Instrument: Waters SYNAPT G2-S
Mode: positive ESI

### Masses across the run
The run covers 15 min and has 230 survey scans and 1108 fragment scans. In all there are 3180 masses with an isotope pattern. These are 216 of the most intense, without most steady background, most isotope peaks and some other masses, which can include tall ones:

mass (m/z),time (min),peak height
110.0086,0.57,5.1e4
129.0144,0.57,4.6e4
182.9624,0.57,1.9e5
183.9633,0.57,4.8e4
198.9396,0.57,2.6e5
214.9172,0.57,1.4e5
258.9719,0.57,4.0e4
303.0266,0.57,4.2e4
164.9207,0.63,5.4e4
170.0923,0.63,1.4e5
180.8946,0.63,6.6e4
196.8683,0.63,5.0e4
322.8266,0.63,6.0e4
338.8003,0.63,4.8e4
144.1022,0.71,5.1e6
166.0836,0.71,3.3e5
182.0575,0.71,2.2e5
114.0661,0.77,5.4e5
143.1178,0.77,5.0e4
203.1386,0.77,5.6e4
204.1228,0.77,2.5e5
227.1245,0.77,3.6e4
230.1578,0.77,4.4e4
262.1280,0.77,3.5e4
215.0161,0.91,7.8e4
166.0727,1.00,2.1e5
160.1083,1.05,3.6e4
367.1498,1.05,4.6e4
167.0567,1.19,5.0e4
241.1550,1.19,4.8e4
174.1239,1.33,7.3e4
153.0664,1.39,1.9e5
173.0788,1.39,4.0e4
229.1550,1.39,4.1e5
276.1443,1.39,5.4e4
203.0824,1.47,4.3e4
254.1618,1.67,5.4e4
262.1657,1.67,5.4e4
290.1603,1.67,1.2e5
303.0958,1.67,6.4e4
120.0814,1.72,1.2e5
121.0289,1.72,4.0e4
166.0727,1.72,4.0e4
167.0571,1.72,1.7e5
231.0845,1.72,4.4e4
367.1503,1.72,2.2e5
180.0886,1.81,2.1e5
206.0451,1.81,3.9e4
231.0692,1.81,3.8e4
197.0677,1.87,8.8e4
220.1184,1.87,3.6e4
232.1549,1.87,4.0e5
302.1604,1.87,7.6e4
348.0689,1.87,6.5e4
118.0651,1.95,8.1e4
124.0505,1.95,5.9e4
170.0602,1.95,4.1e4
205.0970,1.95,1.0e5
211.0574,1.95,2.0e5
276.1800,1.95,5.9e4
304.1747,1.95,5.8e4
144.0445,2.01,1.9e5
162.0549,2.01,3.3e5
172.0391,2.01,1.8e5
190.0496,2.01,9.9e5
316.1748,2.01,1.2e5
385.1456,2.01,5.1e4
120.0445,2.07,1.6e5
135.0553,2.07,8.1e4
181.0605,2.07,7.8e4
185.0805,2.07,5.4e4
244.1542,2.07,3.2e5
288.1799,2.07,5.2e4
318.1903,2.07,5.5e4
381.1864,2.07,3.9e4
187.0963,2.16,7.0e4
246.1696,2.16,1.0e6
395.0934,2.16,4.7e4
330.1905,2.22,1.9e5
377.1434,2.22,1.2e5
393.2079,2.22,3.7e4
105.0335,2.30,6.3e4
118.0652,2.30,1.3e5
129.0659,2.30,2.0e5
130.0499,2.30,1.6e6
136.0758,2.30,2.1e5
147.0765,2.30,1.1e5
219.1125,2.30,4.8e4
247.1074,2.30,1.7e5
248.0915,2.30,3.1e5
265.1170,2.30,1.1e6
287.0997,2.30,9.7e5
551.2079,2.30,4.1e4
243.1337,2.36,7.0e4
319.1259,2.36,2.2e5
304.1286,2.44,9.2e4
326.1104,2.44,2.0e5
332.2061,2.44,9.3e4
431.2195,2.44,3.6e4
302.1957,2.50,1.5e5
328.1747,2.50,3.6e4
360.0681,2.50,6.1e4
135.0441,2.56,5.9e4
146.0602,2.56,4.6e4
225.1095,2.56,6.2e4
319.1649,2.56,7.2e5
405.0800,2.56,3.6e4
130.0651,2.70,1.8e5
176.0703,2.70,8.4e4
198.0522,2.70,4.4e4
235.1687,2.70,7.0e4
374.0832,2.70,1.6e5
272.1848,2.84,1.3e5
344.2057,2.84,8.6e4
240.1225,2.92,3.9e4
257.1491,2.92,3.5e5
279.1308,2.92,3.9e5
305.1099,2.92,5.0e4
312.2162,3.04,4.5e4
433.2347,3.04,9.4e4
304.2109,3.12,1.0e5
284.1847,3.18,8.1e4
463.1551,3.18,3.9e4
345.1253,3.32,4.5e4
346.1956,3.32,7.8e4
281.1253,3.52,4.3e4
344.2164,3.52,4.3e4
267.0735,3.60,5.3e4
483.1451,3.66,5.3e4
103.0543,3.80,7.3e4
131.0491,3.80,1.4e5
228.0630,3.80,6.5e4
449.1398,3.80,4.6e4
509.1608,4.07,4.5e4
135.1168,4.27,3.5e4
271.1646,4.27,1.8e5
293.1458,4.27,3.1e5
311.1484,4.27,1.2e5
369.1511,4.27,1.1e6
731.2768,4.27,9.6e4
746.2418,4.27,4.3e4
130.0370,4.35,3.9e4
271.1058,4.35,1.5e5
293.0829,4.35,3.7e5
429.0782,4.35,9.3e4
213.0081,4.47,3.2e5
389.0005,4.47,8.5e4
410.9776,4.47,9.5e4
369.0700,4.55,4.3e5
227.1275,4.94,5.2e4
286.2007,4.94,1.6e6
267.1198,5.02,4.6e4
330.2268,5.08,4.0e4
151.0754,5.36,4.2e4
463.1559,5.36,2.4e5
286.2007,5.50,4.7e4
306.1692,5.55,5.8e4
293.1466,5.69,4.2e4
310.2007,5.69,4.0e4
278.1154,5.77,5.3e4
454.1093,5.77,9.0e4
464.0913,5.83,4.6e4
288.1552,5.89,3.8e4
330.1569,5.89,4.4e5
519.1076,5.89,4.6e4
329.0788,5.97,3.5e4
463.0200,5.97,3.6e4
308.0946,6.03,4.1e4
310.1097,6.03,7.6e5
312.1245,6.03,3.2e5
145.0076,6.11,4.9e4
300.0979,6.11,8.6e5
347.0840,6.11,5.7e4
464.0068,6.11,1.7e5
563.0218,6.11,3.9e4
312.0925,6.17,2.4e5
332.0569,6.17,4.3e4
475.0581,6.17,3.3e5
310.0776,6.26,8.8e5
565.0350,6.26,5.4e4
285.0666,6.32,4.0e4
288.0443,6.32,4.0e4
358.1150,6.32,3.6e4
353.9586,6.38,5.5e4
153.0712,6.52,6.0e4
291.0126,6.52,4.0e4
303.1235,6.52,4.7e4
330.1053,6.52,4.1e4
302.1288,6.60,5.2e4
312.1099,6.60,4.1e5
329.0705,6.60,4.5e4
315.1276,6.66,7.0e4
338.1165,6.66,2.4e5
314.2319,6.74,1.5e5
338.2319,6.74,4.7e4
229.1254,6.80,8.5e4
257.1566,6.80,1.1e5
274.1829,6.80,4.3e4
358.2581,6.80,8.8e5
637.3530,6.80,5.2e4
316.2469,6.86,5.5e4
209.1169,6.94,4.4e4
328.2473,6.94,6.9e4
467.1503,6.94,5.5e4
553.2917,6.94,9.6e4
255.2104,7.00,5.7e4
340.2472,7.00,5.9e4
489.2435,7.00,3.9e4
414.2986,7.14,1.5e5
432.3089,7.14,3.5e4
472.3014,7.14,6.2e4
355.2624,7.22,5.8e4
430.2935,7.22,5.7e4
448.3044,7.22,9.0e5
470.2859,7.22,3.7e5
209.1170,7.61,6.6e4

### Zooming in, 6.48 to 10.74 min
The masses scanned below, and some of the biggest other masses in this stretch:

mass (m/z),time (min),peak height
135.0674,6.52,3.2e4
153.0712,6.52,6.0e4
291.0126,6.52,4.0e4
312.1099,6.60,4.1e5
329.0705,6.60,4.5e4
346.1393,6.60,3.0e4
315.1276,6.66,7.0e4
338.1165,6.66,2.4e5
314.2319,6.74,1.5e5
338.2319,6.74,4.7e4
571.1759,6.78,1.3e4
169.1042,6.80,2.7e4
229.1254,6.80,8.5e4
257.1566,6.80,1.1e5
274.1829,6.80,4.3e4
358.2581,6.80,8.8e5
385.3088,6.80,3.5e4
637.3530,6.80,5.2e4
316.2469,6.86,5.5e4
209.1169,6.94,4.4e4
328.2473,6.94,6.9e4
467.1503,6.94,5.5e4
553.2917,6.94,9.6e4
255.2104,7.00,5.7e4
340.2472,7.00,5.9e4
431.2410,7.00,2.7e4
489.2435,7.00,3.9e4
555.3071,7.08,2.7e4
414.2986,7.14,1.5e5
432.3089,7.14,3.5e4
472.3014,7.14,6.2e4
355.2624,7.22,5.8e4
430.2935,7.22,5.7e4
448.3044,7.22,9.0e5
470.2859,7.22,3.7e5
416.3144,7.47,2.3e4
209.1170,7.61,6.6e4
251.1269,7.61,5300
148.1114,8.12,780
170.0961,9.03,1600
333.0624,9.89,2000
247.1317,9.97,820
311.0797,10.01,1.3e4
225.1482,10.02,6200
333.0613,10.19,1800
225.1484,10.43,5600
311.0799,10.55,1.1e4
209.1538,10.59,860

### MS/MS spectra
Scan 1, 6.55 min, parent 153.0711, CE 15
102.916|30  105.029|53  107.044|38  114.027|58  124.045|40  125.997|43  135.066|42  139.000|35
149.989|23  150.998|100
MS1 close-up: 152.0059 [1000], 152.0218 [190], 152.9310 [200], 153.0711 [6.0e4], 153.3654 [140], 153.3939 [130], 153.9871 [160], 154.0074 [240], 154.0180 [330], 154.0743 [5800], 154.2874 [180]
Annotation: Ion formula probably C12H9+. Possibly formed in the source. Much of the strong signal is not assigned to this ion.

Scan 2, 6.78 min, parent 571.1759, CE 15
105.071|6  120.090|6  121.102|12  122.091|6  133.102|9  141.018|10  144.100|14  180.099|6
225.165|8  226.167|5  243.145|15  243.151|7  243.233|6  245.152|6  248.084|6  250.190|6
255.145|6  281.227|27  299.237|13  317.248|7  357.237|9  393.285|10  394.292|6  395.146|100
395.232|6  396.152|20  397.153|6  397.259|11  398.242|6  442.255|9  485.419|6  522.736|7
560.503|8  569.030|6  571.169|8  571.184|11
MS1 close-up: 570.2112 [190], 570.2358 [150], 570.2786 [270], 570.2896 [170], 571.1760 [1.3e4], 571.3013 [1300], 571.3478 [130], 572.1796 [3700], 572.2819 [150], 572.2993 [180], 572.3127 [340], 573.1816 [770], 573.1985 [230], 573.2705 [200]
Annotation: Precursor loses C6H8O6 to 395.146. By mass alone: 133.102 C10H13+, 121.102 C9H13+. No formula scored well. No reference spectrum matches.

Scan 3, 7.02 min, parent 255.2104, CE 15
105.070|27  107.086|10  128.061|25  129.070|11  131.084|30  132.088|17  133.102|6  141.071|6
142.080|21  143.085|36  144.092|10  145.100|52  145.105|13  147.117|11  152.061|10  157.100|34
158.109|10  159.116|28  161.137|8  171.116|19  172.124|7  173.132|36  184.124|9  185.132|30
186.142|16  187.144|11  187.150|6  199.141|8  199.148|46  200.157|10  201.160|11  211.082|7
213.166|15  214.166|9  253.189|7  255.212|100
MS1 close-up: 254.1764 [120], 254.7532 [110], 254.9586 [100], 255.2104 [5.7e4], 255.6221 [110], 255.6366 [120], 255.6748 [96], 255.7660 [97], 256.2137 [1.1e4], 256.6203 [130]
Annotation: Composition C19H27+; not identified further. Estimated probability 0.97.
Peaks: 255.212 = C19H27+ precursor; 213.166 = C16H21+ (C3H6 lost); 199.148 = C15H19+ (C4H8 lost); 185.132 = C14H17+ (C5H10 lost); 173.132 = C13H17+ (C6H10 lost); 171.116 = C13H15+ (C6H12 lost); 159.116 = C12H15+ (C7H12 lost); 157.100 = C12H13+ (C7H14 lost); 147.117 = C11H15+ (C8H12 lost); 145.100 = C11H13+ (C8H14 lost); 143.085 = C11H11+ (C8H16 lost); 141.071 = C11H9+ (C8H18 lost); 133.102 = C10H13+ (C9H14 lost); 129.070 = C10H9+ (C9H18 lost); 107.086 = C8H11+ (C11H16 lost); 105.070 = C8H9+ (C11H18 lost)

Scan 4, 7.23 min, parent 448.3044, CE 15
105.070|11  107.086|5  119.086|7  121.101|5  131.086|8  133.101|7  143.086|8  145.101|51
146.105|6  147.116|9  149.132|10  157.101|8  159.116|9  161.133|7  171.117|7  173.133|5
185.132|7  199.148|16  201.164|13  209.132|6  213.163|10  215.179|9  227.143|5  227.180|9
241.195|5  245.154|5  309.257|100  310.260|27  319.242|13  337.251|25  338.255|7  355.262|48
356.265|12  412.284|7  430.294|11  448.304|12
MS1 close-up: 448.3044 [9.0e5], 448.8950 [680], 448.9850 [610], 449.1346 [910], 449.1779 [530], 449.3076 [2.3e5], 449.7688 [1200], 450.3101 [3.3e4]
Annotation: Composition C26H42NO5+; not identified further. Estimated probability 1.00.
Peaks: 448.304 = C26H42NO5+ precursor; 430.294 = C26H40NO4+ (H2O lost); 412.284 = C26H38NO3+ (2 H2O lost); 355.262 = C24H35O2+ (C2H7NO3 lost); 337.251 = C24H33O+; 319.242 = C24H31+; 309.257 = C23H33+ (C3H9NO5 lost); 245.154 = C16H21O2+; 241.195 = C18H25+; 227.180 = C17H23+; 227.143 = C16H19O+; 215.179 = C16H23+; 213.163 = C16H21+; 209.132 = C16H17+; 201.164 = C15H21+; 199.148 = C15H19+; 185.132 = C14H17+; 173.133 = C13H17+; 171.117 = C13H15+; 161.133 = C12H17+; 159.116 = C12H15+; 157.101 = C12H13+; 149.132 = C11H17+; 147.116 = C11H15+; 145.101 = C11H13+; 143.086 = C11H11+; 133.101 = C10H13+; 131.086 = C10H11+; 121.101 = C9H13+; 119.086 = C9H11+; 107.086 = C8H11+; 105.070 = C8H9+

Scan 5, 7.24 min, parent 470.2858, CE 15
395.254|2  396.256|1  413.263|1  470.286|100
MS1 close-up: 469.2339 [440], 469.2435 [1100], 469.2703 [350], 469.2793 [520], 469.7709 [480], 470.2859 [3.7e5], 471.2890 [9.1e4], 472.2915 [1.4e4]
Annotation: Likely formula C26H41NO5 ([M+Na]+, ion C26H41NNaO5+). Estimated probability 0.91.
Peaks: 470.286 = C26H41NNaO5+ precursor; 413.263 = C24H38NaO4+ (C2H3NO lost); 395.254 = C24H36NaO3+ (C2H5NO2 lost)
Ranked candidates for C26H41NO5 [M+Na]+: 0.14 CC(CCC(=O)NCC(=O)O)C1CCC2C3CCC4CC(=O)CCC4(C)C3CC(O)C12C (in silico); 0.04 CC(CCC(=O)NCC(=O)O)C1CCC2C3C(O)CC4CC(=O)CCC4(C)C3CCC12C (in silico); 0.03 CC(CCC(=O)NCC(=O)O)C1CCC2C3C(O)CC4CCCCC4(C)C3CC(=O)C12C (in silico); 0.79 none of these

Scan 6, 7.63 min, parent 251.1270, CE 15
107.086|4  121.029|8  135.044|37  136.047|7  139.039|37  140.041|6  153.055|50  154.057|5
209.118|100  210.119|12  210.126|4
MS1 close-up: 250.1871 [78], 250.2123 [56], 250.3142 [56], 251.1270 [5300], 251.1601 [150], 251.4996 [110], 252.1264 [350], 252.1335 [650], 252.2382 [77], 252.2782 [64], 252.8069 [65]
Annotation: Likely formula C14H18O4 ([M+H]+, ion C14H19O4+). Estimated probability 0.78.
Peaks: 209.118 = C12H17O3+ (C2H2O lost); 153.055 = C8H9O3+ (C6H10O lost); 139.039 = C7H7O3+ (C7H12O lost); 135.044 = C8H7O2+ (C6H12O2 lost); 121.029 = C7H5O2+ (C7H14O2 lost)

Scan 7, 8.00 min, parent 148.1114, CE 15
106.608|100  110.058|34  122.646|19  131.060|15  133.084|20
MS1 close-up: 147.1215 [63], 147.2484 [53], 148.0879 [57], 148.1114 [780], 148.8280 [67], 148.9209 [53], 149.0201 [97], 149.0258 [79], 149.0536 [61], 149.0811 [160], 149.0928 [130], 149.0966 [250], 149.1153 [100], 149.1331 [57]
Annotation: Ion formula probably C10H14N+. Much of the strong signal is not assigned to this ion. The spectrum may be mixed.

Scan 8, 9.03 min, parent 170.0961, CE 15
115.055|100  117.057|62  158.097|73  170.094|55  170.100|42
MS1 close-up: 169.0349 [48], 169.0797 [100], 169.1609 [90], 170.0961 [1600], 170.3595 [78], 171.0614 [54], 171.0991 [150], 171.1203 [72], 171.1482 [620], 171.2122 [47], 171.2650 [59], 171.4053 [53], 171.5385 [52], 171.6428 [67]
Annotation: Composition C12H12N+; not identified further. Estimated probability 0.92.
Peaks: 115.055 = C9H7+ (C3H5N lost)

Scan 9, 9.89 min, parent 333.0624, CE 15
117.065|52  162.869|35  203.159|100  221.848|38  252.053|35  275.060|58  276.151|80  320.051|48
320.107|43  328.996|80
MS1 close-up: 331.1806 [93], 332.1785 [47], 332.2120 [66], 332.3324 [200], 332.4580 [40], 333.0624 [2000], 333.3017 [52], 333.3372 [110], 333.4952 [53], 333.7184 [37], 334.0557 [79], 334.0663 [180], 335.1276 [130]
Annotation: Composition C12H14N4NaO4S+; not identified further. Another ion of the same compound would help confirm this. Much of the strong signal is not assigned to this ion.

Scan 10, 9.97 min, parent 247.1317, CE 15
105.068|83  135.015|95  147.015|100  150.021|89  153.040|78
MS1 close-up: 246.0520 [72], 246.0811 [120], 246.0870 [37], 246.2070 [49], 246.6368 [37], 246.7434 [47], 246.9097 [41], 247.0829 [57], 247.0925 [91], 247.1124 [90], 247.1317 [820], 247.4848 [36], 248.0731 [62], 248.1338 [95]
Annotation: Ion formula probably C13H20NaO3+. Another ion of the same compound would help confirm this. Much of the strong signal is not assigned to this ion.

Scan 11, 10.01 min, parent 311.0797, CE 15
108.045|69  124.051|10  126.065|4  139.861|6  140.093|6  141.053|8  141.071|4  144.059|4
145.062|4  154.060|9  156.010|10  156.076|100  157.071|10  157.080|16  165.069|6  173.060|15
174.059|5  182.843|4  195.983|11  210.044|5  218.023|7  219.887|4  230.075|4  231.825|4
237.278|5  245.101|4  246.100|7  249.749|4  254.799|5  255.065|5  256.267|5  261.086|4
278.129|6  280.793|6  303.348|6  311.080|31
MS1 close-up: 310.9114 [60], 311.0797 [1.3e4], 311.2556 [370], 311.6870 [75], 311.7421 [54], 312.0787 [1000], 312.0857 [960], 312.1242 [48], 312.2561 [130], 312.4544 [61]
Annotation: [M+H]+ of C12H14N4O4S, probably Sulfadimethoxine, COc1cc(NS(=O)(=O)c2ccc(N)cc2)nc(OC)n1. Estimated probability 0.75. Likely class: Benzene and substituted derivatives.
Peaks: 311.080 = C12H15N4O4S+ precursor; 218.023 = C6H8N3O4S+ (piece *S(=O)(=O)Nc1cc(OC)nc(OC)n1); 174.059 = C7H12NO2S+ (C5H3N3O2 lost); 156.076 = C6H10N3O2+ (piece *Nc1cc(OC)nc(OC)n1); 144.059 = C5H10N3S+ (C7H5NO4 lost); 124.051 = C5H6N3O+ (C7H9NO3S lost); 108.045 = C6H6NO+
Ranked candidates for C12H14N4O4S [M+H]+: 0.75 Sulfadimethoxine, COc1cc(NS(=O)(=O)c2ccc(N)cc2)nc(OC)n1; 0.12 sulphamoprine, COc1cc(OC)nc(NS(=O)(=O)c2ccc(N)cc2)n1; 0.06 Sulfadoxine, COc1ncnc(NS(=O)(=O)c2ccc(N)cc2)c1OC; 0.07 none of these

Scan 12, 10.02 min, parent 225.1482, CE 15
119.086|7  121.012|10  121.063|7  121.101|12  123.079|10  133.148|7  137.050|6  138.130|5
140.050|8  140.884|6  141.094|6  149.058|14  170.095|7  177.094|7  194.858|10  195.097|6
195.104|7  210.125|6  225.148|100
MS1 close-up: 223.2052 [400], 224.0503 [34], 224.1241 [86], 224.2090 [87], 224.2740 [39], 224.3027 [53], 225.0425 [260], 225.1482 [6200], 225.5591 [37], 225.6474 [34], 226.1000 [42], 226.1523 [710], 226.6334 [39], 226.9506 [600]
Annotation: Ion formula probably C13H21O3+. This scan alone may not settle the call.

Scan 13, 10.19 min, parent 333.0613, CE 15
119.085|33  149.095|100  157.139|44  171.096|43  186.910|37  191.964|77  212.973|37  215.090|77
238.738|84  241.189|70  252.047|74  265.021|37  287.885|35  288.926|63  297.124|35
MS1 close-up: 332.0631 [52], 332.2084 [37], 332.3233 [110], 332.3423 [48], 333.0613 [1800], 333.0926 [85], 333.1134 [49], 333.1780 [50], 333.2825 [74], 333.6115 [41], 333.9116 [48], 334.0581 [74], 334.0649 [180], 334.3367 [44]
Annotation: Composition C12H14N4NaO4S+; not identified further. Another ion of the same compound would help confirm this.

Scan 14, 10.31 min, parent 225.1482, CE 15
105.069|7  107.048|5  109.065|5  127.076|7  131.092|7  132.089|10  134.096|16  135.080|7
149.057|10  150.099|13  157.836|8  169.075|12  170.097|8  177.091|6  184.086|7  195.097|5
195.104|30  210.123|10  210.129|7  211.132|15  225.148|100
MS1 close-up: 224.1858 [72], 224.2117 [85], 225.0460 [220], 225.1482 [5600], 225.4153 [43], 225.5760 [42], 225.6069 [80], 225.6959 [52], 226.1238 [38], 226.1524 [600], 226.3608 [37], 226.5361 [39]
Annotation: Ion formula probably C13H21O3+. This scan alone may not settle the call.

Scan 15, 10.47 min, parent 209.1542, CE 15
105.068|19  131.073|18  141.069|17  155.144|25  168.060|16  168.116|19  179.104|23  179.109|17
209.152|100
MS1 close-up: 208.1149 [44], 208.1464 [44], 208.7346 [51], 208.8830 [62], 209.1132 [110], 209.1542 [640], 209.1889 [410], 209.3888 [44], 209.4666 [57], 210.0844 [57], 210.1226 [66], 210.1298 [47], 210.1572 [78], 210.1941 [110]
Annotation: Ion formula probably C13H21O2+. This scan alone may not settle the call. The spectrum may be mixed.

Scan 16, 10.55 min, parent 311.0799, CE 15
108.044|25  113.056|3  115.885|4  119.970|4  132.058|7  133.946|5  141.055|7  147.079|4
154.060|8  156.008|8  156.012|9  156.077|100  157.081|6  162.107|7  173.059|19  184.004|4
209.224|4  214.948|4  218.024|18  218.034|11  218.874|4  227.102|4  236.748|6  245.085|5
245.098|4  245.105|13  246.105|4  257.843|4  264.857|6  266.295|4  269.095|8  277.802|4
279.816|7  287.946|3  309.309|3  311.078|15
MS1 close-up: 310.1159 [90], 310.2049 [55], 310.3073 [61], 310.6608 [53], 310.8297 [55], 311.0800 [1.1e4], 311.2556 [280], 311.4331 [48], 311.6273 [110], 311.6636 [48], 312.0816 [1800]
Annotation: [M+H]+ of C12H14N4O4S, probably Sulfadimethoxine, COc1cc(NS(=O)(=O)c2ccc(N)cc2)nc(OC)n1. Estimated probability 0.75.
Peaks: 311.078 = C12H15N4O4S+ precursor; 245.105 = C12H13N4O2+ (H2O2S lost); 218.024 = C6H8N3O4S+ (piece *S(=O)(=O)Nc1cc(OC)nc(OC)n1); 156.077 = C6H10N3O2+ (piece *Nc1cc(OC)nc(OC)n1); 156.012 = C6H6NO2S+ (piece *S(=O)(=O)c1ccc(N)cc1); 154.060 = C6H8N3O2+ (piece *Nc1cc(OC)nc(OC)n1); 141.055 = C7H9O3+ (C5H6N4OS lost); 132.058 = C4H10N3S+ (C8H5NO4 lost); 108.044 = C6H6NO+
Ranked candidates for C12H14N4O4S [M+H]+: 0.75 Sulfadimethoxine, COc1cc(NS(=O)(=O)c2ccc(N)cc2)nc(OC)n1; 0.17 sulphamoprine, COc1cc(OC)nc(NS(=O)(=O)c2ccc(N)cc2)n1; 0.05 Sulfadoxine, COc1ncnc(NS(=O)(=O)c2ccc(N)cc2)c1OC; 0.03 none of these

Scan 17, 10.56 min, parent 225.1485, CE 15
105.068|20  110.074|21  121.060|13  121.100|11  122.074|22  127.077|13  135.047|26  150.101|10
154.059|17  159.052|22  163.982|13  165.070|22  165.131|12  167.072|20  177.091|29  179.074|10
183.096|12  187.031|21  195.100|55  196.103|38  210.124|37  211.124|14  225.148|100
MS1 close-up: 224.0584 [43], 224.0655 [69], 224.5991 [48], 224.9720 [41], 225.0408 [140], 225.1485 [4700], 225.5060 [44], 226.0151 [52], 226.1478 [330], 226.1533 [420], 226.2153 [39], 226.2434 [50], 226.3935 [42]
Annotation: Ion formula probably C13H21O3+.

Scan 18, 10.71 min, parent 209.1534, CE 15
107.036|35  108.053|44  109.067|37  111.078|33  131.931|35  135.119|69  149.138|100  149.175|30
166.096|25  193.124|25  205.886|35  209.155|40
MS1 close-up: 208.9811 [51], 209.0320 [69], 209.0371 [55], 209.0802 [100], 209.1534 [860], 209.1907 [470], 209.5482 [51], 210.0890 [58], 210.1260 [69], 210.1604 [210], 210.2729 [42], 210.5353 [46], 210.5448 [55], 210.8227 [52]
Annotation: Ion formula probably C13H21O2+. This scan alone may not settle the call. Much of the strong signal is not assigned to this ion. The spectrum may be mixed.

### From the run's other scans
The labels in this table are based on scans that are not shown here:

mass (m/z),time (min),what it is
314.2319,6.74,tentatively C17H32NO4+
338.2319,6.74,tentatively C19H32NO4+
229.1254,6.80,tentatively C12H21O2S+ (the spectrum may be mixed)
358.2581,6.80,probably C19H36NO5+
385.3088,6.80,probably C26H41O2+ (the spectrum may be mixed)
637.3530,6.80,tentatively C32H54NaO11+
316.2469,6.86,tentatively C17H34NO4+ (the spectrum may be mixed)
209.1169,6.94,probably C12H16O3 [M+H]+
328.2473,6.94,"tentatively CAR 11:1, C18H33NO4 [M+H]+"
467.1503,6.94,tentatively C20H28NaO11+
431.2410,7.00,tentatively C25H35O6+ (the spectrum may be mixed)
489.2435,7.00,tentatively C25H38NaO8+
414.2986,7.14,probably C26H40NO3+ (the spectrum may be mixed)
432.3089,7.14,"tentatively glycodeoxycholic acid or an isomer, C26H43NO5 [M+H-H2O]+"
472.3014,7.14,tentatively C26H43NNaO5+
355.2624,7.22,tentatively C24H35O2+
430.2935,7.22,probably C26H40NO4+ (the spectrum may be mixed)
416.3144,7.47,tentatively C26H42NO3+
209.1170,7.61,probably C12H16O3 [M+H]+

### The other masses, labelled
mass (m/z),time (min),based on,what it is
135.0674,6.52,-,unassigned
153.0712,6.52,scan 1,tentatively C12H9+ (the spectrum may be mixed)
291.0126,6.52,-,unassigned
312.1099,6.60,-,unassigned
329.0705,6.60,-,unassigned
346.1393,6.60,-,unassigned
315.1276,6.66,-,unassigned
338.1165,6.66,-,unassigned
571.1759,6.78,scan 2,unassigned
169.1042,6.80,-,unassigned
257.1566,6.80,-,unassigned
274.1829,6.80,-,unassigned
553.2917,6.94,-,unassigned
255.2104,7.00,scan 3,C19H27+
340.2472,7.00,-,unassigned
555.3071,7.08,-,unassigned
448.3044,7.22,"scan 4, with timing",probably [M+H]+ of the molecule that gives 470.2859 (C26H41NO5)
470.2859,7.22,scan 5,probably C26H41NO5 [M+Na]+
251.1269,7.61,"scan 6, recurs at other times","probably C14H18O4 [M+H]+ (perhaps background, or a peak's tail)"
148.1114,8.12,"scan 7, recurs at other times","tentatively C10H14N+ (the spectrum may be mixed) (perhaps background, or a peak's tail)"
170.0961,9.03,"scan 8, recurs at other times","C12H12N+ (perhaps background, or a peak's tail)"
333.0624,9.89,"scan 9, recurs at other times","probably C12H14N4NaO4S+ (the spectrum may be mixed) (perhaps background, or a peak's tail)"
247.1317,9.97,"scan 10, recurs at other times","tentatively C13H20NaO3+ (the spectrum may be mixed) (perhaps background, or a peak's tail)"
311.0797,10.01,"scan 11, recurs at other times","likely Sulfadimethoxine, C12H14N4O4S [M+H]+, often an added standard (perhaps background, or a peak's tail)"
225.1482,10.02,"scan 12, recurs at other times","tentatively C13H21O3+ (perhaps background, or a peak's tail)"
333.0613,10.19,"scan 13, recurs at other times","probably C12H14N4NaO4S+ (perhaps background, or a peak's tail)"
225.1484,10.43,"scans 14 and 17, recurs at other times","tentatively C13H21O3+ (perhaps background, or a peak's tail)"
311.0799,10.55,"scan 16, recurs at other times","likely Sulfadimethoxine, C12H14N4O4S [M+H]+, often an added standard (perhaps background, or a peak's tail)"
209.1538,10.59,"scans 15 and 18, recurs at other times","tentatively C13H21O2+ (the spectrum may be mixed) (perhaps background, or a peak's tail)"

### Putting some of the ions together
- At 7.22 min, 2 masses probably come from one molecule, C26H41NO5: 470.2859 [M+Na]+ and 448.3044 [M+H]+.